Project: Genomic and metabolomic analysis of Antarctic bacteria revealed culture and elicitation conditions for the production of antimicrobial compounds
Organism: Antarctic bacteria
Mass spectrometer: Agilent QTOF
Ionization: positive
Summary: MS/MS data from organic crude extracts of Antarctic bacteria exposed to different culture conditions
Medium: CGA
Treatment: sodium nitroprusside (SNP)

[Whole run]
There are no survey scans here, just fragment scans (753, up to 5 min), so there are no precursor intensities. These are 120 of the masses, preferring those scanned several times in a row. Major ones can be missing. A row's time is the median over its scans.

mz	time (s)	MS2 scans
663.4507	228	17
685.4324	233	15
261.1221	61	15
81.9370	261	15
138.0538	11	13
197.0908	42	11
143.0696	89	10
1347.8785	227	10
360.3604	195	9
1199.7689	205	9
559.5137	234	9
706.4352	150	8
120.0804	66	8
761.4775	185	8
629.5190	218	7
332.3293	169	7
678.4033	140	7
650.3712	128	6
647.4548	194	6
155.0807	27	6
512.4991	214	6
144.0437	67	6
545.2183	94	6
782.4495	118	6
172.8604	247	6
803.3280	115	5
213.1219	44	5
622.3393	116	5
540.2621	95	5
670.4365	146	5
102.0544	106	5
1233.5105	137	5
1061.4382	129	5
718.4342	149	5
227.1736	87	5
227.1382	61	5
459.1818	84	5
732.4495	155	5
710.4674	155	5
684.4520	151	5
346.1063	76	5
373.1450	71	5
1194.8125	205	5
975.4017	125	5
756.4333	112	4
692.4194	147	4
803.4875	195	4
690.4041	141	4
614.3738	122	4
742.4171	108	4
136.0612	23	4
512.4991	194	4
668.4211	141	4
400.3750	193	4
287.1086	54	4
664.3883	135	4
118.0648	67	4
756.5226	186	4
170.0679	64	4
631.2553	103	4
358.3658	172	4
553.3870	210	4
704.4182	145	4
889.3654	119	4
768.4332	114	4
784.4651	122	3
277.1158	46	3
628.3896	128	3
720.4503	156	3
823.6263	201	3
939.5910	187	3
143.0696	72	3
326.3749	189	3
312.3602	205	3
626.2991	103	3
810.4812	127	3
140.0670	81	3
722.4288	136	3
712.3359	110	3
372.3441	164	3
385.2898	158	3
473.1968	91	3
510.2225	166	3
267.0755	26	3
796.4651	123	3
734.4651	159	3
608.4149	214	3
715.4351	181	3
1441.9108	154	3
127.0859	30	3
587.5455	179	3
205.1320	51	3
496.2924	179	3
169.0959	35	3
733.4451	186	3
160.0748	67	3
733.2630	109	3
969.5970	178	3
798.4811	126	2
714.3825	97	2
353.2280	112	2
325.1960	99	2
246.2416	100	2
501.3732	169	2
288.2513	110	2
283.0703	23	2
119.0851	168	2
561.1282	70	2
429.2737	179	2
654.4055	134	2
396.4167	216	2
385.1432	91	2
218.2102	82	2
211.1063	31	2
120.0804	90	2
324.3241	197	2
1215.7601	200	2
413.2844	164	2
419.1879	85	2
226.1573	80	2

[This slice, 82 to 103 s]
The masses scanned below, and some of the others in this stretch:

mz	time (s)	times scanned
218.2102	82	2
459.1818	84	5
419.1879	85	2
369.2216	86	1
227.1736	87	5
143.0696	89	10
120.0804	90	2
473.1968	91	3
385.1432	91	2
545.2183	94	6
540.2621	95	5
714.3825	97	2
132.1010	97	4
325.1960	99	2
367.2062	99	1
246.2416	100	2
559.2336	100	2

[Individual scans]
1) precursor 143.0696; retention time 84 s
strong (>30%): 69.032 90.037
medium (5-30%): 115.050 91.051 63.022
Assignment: Likely formula C7H10O3 ([M+H]+, ion C7H11O3+).
Peak formulas, by exact mass: 69.032 = C4H5O+ loss of C3H6O2; 63.022 = C5H3+
Possible structures for C7H10O3 [M+H]+ (probability): Glycidyl methacrylate, C=C(C)C(=O)OCC1CO1 27%; something else 73%

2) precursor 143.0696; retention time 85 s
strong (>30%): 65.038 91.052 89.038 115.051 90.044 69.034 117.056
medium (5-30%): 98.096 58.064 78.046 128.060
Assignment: Likely formula C7H10O3 ([M+H]+, ion C7H11O3+). Much of the strong signal is not assigned to this ion.

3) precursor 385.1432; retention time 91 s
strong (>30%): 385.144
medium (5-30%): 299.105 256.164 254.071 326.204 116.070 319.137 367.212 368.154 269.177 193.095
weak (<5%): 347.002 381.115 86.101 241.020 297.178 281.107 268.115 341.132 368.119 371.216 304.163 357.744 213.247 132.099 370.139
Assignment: Composition C16H26NaO9+; not identified further. A better scan would help confirm this.

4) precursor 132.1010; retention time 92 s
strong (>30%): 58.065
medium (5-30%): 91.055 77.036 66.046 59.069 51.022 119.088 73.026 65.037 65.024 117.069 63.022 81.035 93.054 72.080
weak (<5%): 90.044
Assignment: Likely formula C6H13NO2 ([M+H]+, ion C6H14NO2+). A better scan would help confirm this.
Peak formulas, by exact mass: 72.080 = C4H10N+ loss of C2H4O2; 63.022 = C5H3+; 58.065 = C3H8N+ loss of C3H6O2; 51.022 = C4H3+

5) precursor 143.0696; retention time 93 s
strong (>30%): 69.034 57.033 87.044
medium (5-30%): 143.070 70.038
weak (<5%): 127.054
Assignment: Composition C7H11O3+; not identified further.
Peak formulas, by exact mass: 143.070 = precursor; 87.044 = C4H7O2+ loss of C3H4O; 69.034 = C4H5O+ loss of C3H6O2; 57.033 = C3H5O+ loss of C4H6O2
Possible structures (probability): Glycidyl methacrylate, C=C(C)C(=O)OCC1CO1 as [M+H]+ 28%; 3,3-dihydroxypropyl (E)-but-2-enoate, CC=CC(=O)OCCC(O)O as [M+H-H2O]+ 6%; 1,3-dihydroxypropan-2-yl (Z)-but-2-enoate, CC=CC(=O)OC(CO)CO as [M+H-H2O]+ 5%; 2,3-dihydroxypropyl 2-methylprop-2-enoate, C=C(C)C(=O)OCC(O)CO as [M+H-H2O]+ 5%; 3,3-dihydroxypropyl 2-methylprop-2-enoate, C=C(C)C(=O)OCCC(O)O as [M+H-H2O]+ 5%; something else 51%

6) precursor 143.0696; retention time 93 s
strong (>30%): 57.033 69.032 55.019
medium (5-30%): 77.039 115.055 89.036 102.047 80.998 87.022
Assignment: [M+H]+ of C7H10O3, probably Glycidyl methacrylate, C=C(C)C(=O)OCC1CO1.
Peak formulas, by exact mass: 80.998 = C4HO2+; 77.039 = C6H5+; 69.032 = C4H5O+ loss of C3H6O2; 57.033 = C3H5O+ loss of C4H6O2
Possible structures for C7H10O3 [M+H]+ (probability): Glycidyl methacrylate, C=C(C)C(=O)OCC1CO1 75%; something else 25%

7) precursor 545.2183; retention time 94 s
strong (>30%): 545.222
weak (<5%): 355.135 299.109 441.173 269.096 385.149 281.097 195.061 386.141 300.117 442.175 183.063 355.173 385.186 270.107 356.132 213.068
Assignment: Likely formula C23H38O13 ([M+Na]+, ion C23H38NaO13+). Class: Carboxylic acids and derivatives. A better scan would help confirm this.
Peak formulas, by exact mass: 545.222 = precursor; 195.061 = C8H12NaO4+

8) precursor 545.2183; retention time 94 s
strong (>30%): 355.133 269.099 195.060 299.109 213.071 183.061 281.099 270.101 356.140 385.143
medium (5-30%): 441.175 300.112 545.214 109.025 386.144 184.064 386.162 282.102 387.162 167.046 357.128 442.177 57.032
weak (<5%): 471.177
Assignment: Likely formula C23H38O13 ([M+Na]+, ion C23H38NaO13+). Class: Carboxylic acids and derivatives.
Peak formulas, by exact mass: 545.214 = precursor; 385.143 = C16H26NaO9+; 355.133 = C15H24NaO8+; 213.071 = C8H14NaO5+; 195.060 = C8H12NaO4+; 183.061 = C7H12NaO4+; 109.025 = C4H6NaO2+; 57.032 = C3H5O+

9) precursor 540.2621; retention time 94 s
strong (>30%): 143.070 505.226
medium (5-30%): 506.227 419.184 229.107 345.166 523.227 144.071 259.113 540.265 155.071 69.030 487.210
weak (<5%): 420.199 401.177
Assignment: Appears at about the same time as scan 7, and together they fit one molecule, C23H38O13, as [M+Na]+ there and [M+NH4]+ here. So this ion is probably C23H42NO13+.
Peak formulas, by exact mass: 540.265 = precursor; 505.226 = C23H37O12+ loss of H2O + NH3; 420.199 = C22H30NO7+; 345.166 = C20H25O5+; 259.113 = C19H15O+; 229.107 = C11H17O5+; 155.071 = C8H11O3+; 143.070 = C7H11O3+

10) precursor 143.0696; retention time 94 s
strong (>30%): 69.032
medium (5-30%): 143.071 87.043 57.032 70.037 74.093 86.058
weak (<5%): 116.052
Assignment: Composition C7H11O3+; not identified further.
Peak formulas, by exact mass: 143.071 = precursor; 87.043 = C4H7O2+ loss of C3H4O; 69.032 = C4H5O+ loss of C3H6O2; 57.032 = C3H5O+ loss of C4H6O2
Possible structures (probability): Glycidyl methacrylate, C=C(C)C(=O)OCC1CO1 as [M+H]+ 28%; 3,3-dihydroxypropyl (E)-but-2-enoate, CC=CC(=O)OCCC(O)O as [M+H-H2O]+ 6%; 1,3-dihydroxypropan-2-yl (Z)-but-2-enoate, CC=CC(=O)OC(CO)CO as [M+H-H2O]+ 5%; 2,3-dihydroxypropyl 2-methylprop-2-enoate, C=C(C)C(=O)OCC(O)CO as [M+H-H2O]+ 5%; 3,3-dihydroxypropyl 2-methylprop-2-enoate, C=C(C)C(=O)OCCC(O)O as [M+H-H2O]+ 5%; something else 51%

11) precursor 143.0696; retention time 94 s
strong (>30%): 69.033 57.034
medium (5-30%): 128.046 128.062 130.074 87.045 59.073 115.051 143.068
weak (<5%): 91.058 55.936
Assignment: Composition C7H11O3+; not identified further.
Peak formulas, by exact mass: 87.045 = C4H7O2+ loss of C3H4O; 69.033 = C4H5O+ loss of C3H6O2; 57.034 = C3H5O+ loss of C4H6O2
Possible structures (probability): Glycidyl methacrylate, C=C(C)C(=O)OCC1CO1 as [M+H]+ 28%; 3,3-dihydroxypropyl (E)-but-2-enoate, CC=CC(=O)OCCC(O)O as [M+H-H2O]+ 6%; 1,3-dihydroxypropan-2-yl (Z)-but-2-enoate, CC=CC(=O)OC(CO)CO as [M+H-H2O]+ 5%; 2,3-dihydroxypropyl 2-methylprop-2-enoate, C=C(C)C(=O)OCC(O)CO as [M+H-H2O]+ 5%; 3,3-dihydroxypropyl 2-methylprop-2-enoate, C=C(C)C(=O)OCCC(O)O as [M+H-H2O]+ 5%; something else 51%

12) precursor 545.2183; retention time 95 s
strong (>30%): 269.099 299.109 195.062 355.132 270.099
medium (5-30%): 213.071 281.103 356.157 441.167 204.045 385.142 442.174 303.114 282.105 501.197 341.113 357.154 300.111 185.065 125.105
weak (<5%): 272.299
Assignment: Likely formula C23H38O13 ([M+Na]+, ion C23H38NaO13+). Class: Carboxylic acids and derivatives. A better scan would help confirm this.
Peak formulas, by exact mass: 441.167 = C19H30NaO10+; 385.142 = C16H26NaO9+; 355.132 = C15H24NaO8+; 281.103 = C14H17O6+; 195.062 = C8H12NaO4+; 185.065 = C5H13O7+

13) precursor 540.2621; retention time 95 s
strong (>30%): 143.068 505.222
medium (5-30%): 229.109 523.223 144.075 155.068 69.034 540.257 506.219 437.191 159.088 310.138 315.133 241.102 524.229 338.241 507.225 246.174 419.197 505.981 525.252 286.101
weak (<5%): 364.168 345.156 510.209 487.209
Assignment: Elutes with scan 7, and together they fit one molecule, C23H38O13, as [M+Na]+ there and [M+NH4]+ here. The ion is then C23H42NO13+.

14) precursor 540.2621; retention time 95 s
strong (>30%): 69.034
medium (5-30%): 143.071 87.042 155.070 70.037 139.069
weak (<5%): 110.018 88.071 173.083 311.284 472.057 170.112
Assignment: Comes out with scan 7, and the two masses fit one molecule, C23H38O13, as [M+Na]+ there and [M+NH4]+ here. So this ion is probably C23H42NO13+.
Peak formulas, by exact mass: 155.070 = C8H11O3+; 143.071 = C7H11O3+; 69.034 = C4H5O+

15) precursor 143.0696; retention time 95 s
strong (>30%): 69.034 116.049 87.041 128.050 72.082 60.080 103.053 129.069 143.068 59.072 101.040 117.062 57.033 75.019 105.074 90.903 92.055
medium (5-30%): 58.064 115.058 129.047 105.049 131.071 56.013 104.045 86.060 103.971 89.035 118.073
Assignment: Ion formula probably C7H11O3+. Much of the strong signal is not assigned to this ion.

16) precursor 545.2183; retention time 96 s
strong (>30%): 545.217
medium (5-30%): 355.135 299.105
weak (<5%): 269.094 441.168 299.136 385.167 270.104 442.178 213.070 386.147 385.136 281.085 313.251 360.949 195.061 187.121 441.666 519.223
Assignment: Ion formula probably C23H38NaO13+.
Peak formulas, by exact mass: 545.217 = precursor; 441.168 = C19H30NaO10+; 385.136 = C14H25O12+; 213.070 = C17H9+; 195.061 = C8H12NaO4+

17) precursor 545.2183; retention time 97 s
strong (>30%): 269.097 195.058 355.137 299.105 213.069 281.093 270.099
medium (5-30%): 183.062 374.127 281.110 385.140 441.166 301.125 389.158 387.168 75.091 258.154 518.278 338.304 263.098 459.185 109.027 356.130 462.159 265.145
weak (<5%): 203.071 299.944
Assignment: Likely formula C23H38O13 ([M+Na]+, ion C23H38NaO13+). Class: Carboxylic acids and derivatives.
Peak formulas, by exact mass: 389.158 = C21H25O7+; 265.145 = C15H21O4+; 203.071 = C12H11O3+; 183.062 = C7H12NaO4+

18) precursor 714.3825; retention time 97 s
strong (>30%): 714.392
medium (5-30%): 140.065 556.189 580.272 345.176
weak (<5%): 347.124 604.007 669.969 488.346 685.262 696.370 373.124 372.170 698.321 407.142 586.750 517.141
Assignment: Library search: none. No confident formula. Losses from the precursor: H2O to 696.370.

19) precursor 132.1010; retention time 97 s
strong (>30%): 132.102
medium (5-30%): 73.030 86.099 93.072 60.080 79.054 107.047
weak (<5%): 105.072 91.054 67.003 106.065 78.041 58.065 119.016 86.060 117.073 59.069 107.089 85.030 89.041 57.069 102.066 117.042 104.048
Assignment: Composition C6H14NO2+; not identified further. A better scan would help confirm this.

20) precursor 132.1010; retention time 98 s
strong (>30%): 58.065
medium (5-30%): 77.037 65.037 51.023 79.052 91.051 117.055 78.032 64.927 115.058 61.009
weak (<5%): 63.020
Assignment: Composition C6H14NO2+; not identified further. A better scan would help confirm this.
Peak formulas, by exact mass: 58.065 = C3H8N+ loss of C3H6O2; 51.023 = C4H3+

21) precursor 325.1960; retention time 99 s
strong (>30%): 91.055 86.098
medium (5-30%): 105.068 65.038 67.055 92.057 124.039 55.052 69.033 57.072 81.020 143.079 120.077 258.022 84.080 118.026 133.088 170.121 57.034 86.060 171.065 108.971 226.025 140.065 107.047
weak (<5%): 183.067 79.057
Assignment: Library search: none. No confident formula. Fragments with one fitting formula: 86.060 C4H8NO+, 84.080 C5H10N+, 67.055 C5H7+, 57.034 C3H5O+.

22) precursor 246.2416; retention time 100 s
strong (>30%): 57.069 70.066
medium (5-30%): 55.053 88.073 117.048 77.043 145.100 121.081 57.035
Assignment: Likely formula C14H31NO2 ([M+H]+, ion C14H32NO2+).
Peak formulas, by exact mass: 70.066 = C4H8N+; 57.069 = C4H9+; 57.035 = C3H5O+; 55.053 = C4H7+
Possible structures (probability): 2-[decyl(2-hydroxyethyl)amino]ethanol, CCCCCCCCCCN(CCO)CCO as [M+H]+ 25%; Myristic acid, CCCCCCCCCCCCCC(=O)O as [M+NH4]+ 16%; something else 59%

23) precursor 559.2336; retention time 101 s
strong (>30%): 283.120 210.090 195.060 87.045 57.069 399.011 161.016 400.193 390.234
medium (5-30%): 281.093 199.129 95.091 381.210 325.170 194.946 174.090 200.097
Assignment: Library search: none. No confident formula. Fragments with one fitting formula: 87.045 C4H7O2+, 57.069 C4H9+.

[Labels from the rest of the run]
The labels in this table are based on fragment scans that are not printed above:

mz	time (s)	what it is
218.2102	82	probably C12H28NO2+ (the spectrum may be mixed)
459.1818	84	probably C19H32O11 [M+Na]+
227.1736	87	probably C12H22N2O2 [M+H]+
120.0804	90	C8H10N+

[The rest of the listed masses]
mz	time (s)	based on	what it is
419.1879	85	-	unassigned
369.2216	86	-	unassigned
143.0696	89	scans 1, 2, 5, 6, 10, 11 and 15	likely Glycidyl methacrylate, C7H10O3 [M+H]+
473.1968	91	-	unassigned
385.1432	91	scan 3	probably C16H26NaO9+
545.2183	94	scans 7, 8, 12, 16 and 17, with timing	probably [M+Na]+ of the molecule that gives 540.2621 (C23H38O13)
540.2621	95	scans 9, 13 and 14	probably C23H38O13 [M+NH4]+
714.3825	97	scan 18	unassigned
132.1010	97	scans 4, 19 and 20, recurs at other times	probably C6H13NO2 [M+H]+ (perhaps background, or a peak's tail)
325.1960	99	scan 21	unassigned
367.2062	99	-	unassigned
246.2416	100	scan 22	probably C14H31NO2 [M+H]+
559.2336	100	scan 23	unassigned

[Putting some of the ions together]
- At 95 s, 2 masses probably come from one molecule, C23H38O13: 540.2621 [M+NH4]+ and 545.2183 [M+Na]+.